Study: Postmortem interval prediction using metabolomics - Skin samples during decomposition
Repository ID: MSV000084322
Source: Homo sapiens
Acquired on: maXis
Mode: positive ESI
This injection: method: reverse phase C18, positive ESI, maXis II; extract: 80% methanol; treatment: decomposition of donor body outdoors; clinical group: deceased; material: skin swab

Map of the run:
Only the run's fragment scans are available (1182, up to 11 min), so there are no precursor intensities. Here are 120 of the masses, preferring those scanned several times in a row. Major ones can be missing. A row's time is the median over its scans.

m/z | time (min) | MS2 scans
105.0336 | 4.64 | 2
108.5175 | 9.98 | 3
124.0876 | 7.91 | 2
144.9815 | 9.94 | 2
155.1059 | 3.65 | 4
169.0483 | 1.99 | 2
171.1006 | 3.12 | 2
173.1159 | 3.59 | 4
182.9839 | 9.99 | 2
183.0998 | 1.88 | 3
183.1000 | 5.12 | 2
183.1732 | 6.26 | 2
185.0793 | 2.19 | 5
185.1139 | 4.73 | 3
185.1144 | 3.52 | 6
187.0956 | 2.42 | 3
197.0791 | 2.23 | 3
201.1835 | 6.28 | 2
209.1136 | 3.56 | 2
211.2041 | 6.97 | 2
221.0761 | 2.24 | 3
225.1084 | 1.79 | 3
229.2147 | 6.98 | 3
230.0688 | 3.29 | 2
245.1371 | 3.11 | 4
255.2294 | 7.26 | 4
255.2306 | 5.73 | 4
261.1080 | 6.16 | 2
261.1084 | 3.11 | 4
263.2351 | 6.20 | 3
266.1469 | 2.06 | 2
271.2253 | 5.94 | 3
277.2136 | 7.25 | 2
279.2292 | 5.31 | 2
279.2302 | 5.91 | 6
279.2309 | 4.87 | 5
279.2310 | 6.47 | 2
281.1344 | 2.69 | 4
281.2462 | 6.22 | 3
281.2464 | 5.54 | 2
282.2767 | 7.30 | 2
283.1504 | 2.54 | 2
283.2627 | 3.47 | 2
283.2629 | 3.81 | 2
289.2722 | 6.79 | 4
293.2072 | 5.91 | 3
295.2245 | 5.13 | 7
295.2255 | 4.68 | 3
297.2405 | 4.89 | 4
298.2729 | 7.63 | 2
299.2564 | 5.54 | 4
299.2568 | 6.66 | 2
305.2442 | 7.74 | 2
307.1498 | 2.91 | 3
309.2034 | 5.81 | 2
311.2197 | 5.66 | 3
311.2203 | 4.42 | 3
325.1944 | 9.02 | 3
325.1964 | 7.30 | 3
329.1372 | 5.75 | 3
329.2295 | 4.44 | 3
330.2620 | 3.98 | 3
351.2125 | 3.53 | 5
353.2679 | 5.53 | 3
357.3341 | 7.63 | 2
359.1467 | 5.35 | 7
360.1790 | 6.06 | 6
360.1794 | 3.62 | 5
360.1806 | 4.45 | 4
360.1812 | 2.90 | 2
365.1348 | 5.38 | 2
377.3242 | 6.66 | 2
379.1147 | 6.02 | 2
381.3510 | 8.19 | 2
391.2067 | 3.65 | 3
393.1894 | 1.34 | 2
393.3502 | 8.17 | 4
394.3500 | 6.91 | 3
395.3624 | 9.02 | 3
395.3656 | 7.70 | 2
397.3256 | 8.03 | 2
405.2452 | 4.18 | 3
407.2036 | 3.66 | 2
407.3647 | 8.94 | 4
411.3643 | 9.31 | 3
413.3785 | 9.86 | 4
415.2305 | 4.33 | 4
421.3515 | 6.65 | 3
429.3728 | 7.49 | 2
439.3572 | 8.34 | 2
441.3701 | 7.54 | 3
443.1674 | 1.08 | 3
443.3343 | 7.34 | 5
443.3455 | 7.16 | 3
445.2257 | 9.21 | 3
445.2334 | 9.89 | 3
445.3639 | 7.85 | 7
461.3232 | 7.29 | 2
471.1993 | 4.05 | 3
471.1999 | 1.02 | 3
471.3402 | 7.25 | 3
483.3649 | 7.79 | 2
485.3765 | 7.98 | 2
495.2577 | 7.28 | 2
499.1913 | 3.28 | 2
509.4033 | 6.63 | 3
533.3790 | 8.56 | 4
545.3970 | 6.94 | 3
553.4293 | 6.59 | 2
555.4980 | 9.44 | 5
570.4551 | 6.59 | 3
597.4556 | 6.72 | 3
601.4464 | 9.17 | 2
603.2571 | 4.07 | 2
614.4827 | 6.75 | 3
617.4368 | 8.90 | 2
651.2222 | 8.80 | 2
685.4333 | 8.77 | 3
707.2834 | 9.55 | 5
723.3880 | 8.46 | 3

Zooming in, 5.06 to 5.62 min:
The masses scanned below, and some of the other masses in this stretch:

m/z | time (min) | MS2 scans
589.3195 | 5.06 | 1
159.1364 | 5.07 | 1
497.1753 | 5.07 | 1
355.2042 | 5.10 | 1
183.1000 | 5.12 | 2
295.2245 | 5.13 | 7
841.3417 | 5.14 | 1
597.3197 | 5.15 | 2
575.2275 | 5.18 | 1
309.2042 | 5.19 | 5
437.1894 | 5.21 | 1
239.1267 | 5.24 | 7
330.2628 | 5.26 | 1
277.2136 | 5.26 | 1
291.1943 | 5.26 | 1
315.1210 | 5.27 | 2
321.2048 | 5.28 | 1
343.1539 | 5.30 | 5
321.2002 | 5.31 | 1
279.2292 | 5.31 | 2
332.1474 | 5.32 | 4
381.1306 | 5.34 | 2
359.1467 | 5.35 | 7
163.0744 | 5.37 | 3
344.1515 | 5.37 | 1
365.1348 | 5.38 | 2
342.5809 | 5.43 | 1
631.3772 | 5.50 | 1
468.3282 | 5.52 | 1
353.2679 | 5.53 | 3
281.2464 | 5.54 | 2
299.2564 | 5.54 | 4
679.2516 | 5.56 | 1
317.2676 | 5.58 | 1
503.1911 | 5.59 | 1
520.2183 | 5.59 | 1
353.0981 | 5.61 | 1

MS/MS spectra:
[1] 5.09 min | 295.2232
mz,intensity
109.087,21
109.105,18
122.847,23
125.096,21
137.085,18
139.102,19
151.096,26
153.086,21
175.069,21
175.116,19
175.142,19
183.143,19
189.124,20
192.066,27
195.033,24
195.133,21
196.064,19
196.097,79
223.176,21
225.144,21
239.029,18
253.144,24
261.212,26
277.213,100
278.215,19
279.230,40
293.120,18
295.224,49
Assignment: Tentative composition C18H31O3+. This scan alone may not settle the call. Much of the strong signal is not assigned to this ion.

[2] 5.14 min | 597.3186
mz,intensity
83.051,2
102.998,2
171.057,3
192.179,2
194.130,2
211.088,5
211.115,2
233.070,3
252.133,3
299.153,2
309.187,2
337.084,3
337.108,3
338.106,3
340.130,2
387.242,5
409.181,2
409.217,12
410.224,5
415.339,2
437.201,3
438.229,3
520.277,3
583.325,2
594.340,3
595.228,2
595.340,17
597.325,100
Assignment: Tentative composition C29H50NaO11+. Another ion of the same compound would help confirm this.

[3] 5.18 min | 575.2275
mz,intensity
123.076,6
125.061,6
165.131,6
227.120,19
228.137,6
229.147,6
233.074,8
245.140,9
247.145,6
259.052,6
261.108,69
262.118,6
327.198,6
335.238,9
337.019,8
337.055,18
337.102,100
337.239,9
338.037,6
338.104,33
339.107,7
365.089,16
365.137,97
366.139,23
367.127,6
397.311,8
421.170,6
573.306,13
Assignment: Likely formula C31H36O9 ([M+Na]+, ion C31H36NaO9+). Estimated probability 0.75.
Peak formulas, by exact mass:
m/z 367.127 C23H20NaO3+
m/z 365.089 C17H17O9+
m/z 337.102 C18H18NaO5+
m/z 327.198 C21H27O3+
m/z 261.108 C13H18NaO4+
m/z 245.140 C12H21O5+
m/z 125.061 C7H9O2+

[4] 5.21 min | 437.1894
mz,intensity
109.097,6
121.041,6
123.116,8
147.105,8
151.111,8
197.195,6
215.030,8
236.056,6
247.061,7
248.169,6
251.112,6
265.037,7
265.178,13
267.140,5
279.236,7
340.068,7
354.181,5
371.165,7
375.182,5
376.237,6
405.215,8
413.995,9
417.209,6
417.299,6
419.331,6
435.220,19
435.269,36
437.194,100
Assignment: Tentative composition C24H30NaO6+. Another ion of the same compound would help confirm this.

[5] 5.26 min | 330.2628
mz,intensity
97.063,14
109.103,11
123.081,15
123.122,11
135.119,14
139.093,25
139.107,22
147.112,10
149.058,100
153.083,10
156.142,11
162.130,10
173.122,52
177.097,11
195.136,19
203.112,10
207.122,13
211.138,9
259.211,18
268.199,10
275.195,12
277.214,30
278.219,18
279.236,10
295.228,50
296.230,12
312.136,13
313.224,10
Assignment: Tentative composition C18H36NO4+. Much of the strong signal is not assigned to this ion.

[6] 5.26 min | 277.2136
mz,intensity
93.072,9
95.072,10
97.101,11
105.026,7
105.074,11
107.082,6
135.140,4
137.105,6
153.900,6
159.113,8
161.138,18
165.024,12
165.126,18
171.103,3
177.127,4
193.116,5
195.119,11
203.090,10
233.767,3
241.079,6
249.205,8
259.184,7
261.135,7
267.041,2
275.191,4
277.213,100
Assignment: Small ions: 97.101 C7H13+. Formula: undetermined. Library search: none.

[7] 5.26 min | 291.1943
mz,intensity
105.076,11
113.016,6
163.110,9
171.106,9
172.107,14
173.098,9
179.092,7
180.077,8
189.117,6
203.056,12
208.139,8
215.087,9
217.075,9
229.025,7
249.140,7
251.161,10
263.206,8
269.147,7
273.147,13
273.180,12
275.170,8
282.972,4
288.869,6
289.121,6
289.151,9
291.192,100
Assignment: Ion formula C18H27O3+; adduct and structure open. This scan alone may not settle the call.

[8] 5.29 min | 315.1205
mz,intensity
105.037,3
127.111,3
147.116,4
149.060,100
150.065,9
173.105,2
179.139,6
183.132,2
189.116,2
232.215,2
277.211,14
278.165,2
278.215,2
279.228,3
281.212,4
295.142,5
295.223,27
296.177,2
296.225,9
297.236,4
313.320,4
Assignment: Likely formula C18H18O5 ([M+H]+, ion C18H19O5+). This scan alone may not settle the call. Estimated probability 0.80.
Peak formulas, by exact mass:
m/z 149.060 C9H9O2+
m/z 147.116 C11H15+
Possible structures for C18H18O5 [M+H]+ (probability):
Diethylene glycol dibenzoate, O=C(OCCOCCOC(=O)c1ccccc1)c1ccccc1 0.23
something else 0.77

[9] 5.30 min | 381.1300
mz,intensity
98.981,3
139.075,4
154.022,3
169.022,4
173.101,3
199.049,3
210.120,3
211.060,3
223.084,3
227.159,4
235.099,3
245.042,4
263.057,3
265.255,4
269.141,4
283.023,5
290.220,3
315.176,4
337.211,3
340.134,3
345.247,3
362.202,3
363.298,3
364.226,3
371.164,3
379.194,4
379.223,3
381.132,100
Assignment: Tentative composition C20H22NaO6+.

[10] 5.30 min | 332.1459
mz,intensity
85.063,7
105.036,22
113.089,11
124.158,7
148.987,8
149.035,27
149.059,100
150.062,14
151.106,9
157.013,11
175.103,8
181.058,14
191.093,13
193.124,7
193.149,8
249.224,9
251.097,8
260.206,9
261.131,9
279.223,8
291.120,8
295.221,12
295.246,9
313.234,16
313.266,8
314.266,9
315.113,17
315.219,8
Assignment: Tentative composition C18H22NO5+. This scan alone may not settle the call.

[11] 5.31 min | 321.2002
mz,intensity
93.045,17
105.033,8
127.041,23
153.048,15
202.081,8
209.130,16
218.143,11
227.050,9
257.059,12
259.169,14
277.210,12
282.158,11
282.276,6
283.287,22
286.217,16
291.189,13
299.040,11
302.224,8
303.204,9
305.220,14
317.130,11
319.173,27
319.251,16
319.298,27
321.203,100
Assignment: Neutral losses: CH2O to 291.189, CO2 to 277.210. Formula: undetermined. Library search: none.

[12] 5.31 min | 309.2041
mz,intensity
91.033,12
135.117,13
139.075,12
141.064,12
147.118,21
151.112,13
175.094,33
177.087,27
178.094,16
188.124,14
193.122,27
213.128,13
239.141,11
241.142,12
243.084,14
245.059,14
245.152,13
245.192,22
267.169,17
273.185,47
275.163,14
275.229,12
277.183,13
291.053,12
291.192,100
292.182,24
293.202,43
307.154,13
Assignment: Tentative composition C18H29O4+.

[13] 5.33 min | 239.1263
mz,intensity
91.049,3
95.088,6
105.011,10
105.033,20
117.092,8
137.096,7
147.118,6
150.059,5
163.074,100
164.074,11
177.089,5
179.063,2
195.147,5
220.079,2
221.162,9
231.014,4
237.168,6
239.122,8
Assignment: Ion formula C13H19O4+; adduct and structure open. This scan alone may not settle the call. Much of the strong signal is not assigned to this ion.

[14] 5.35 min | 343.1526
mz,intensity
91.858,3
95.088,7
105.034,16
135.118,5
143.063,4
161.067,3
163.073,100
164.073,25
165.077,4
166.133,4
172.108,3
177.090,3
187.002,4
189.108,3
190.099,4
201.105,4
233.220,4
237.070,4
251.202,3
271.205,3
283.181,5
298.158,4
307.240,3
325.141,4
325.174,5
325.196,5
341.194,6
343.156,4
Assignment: Tentative composition C20H23O5+. Much of the strong signal is not assigned to this ion.

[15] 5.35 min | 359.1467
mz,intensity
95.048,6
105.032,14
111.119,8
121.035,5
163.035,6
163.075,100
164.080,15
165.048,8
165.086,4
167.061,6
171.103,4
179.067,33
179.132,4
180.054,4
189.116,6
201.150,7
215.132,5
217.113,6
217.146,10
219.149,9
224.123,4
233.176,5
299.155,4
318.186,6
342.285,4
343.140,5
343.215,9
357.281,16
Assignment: Likely formula C20H22O6 ([M+H]+, ion C20H23O6+). Estimated probability 0.81.
Peak formulas, by exact mass:
m/z 163.075 C10H11O2+
m/z 105.032 C7H5O+
m/z 95.048 C6H7O+

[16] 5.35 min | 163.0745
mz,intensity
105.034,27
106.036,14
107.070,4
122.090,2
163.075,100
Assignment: Tentative composition C10H11O2+. May be an in-source fragment. Estimated probability 0.68.
Peak formulas, by exact mass:
m/z 163.075 precursor
m/z 105.034 C7H5O+ (C3H6O lost)

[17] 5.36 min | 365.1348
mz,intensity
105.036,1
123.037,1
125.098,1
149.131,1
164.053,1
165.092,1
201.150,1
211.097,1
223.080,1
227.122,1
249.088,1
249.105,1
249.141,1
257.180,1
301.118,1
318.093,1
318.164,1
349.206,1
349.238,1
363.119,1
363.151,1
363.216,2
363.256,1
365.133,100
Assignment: Ion formula C20H22NaO5+; adduct and structure open. Another ion of the same compound would help confirm this.

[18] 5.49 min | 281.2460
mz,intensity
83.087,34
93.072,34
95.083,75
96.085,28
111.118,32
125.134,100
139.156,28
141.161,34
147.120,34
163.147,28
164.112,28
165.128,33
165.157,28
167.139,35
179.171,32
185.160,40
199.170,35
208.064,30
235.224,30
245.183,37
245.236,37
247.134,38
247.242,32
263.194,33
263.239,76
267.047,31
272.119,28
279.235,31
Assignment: Small ions: 111.118 C8H15+, 83.087 C6H11+. Formula: undetermined. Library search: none.

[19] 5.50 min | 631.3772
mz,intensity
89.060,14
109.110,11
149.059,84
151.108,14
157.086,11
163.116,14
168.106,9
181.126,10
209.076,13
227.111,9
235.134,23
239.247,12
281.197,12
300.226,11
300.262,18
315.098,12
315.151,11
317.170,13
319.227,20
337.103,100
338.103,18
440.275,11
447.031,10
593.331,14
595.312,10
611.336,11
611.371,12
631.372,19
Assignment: Neutral losses: HF to 611.371. Small ions: 89.060 C4H9O2+. Formula: undetermined. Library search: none.

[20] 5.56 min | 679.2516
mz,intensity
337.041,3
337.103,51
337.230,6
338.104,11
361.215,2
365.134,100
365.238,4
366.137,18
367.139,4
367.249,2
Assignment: Likely formula C19H20O5 ([2M+Na]+, ion C38H40NaO10+). Another ion of the same compound would help confirm this. Estimated probability 0.78.

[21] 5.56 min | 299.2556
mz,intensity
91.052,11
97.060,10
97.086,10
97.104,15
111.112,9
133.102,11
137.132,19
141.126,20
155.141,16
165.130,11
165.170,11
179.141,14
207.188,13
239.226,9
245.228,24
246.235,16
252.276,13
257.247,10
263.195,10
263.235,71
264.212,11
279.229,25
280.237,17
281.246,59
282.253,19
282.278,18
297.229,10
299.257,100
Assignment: Tentative composition C18H35O3+.

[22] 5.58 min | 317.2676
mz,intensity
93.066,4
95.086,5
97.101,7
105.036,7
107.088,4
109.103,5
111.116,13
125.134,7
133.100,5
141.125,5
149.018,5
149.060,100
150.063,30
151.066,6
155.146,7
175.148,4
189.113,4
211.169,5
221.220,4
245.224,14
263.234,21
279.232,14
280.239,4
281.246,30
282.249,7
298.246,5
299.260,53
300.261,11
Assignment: Likely formula C18H36O4 ([M+H]+, ion C18H37O4+).

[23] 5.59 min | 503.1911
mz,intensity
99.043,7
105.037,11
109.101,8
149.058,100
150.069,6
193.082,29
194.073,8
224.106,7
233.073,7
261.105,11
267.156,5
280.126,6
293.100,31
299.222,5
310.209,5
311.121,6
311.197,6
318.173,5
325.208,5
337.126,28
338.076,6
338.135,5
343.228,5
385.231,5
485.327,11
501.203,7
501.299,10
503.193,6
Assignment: Likely formula C26H30O10 ([M+H]+, ion C26H31O10+). This scan alone may not settle the call. Estimated probability 0.92.
Peak formulas, by exact mass:
m/z 503.193 precursor
m/z 293.100 C15H17O6+
m/z 267.156 C15H23O4+
m/z 149.058 C9H9O2+
m/z 109.101 C8H13+
m/z 99.043 C5H7O2+
Possible structures for C26H30O10 [M+H]+ (probability):
O=C(CCC(=O)OCCOCCOC(=O)c1ccccc1)OCCOCCOC(=O)c1ccccc1 (in silico) 0.20
something else 0.80

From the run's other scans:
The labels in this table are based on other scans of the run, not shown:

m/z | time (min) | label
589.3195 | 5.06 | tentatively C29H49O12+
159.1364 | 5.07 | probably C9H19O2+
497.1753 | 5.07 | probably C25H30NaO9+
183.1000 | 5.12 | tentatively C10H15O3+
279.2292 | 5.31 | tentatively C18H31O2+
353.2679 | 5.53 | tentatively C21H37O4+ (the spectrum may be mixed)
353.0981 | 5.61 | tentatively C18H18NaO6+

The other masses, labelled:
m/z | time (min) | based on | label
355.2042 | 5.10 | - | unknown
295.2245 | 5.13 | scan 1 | tentatively C18H31O3+ (the spectrum may be mixed)
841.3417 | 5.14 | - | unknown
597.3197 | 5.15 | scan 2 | tentatively C29H50NaO11+
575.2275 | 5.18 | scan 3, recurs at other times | probably C31H36O9 [M+Na]+ (perhaps background, or a peak's tail)
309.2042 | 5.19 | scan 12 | tentatively C18H29O4+
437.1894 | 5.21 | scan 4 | tentatively C24H30NaO6+
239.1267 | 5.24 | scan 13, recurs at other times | probably C13H19O4+ (the spectrum may be mixed) (perhaps background, or a peak's tail)
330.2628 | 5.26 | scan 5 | tentatively C18H36NO4+ (the spectrum may be mixed)
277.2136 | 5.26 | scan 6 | unknown
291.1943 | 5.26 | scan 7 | probably C18H27O3+
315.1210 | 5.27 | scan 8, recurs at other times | probably C18H18O5 [M+H]+ (perhaps background, or a peak's tail)
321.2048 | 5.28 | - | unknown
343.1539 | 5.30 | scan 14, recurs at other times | tentatively C20H23O5+ (the spectrum may be mixed) (perhaps background, or a peak's tail)
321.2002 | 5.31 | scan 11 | unknown
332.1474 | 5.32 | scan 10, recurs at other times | tentatively C18H22NO5+ (perhaps background, or a peak's tail)
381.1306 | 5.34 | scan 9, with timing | probably [M+Na]+ of the molecule that gives 359.1467 (C20H22O6)
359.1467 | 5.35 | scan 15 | probably C20H22O6 [M+H]+
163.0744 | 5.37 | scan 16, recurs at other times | tentatively C10H11O2+ (perhaps background, or a peak's tail)
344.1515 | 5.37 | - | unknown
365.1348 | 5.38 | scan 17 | probably C20H22NaO5+
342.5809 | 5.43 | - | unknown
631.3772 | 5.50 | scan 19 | unknown
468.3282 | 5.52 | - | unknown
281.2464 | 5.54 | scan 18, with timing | probably [M+H-2H2O]+ of the molecule that gives 317.2676 (C18H36O4)
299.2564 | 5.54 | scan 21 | tentatively C18H35O3+
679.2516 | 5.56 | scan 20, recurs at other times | probably C19H20O5 [2M+Na]+ (perhaps background, or a peak's tail)
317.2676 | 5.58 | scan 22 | probably C18H36O4 [M+H]+
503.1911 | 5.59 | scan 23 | probably C26H30O10 [M+H]+
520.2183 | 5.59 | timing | probably [M+NH4]+ of the molecule that gives 503.1911 (C26H30O10)

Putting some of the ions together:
- At 5.35 min, 2 masses probably come from one molecule, C20H22O6: 359.1467 [M+H]+ and 381.1306 [M+Na]+.
- At 5.58 min, 2 masses probably come from one molecule, C18H36O4: 317.2676 [M+H]+ and 281.2464 [M+H-2H2O]+.
- At 5.59 min, 2 masses probably come from one molecule, C26H30O10: 503.1911 [M+H]+ and 520.2183 [M+NH4]+.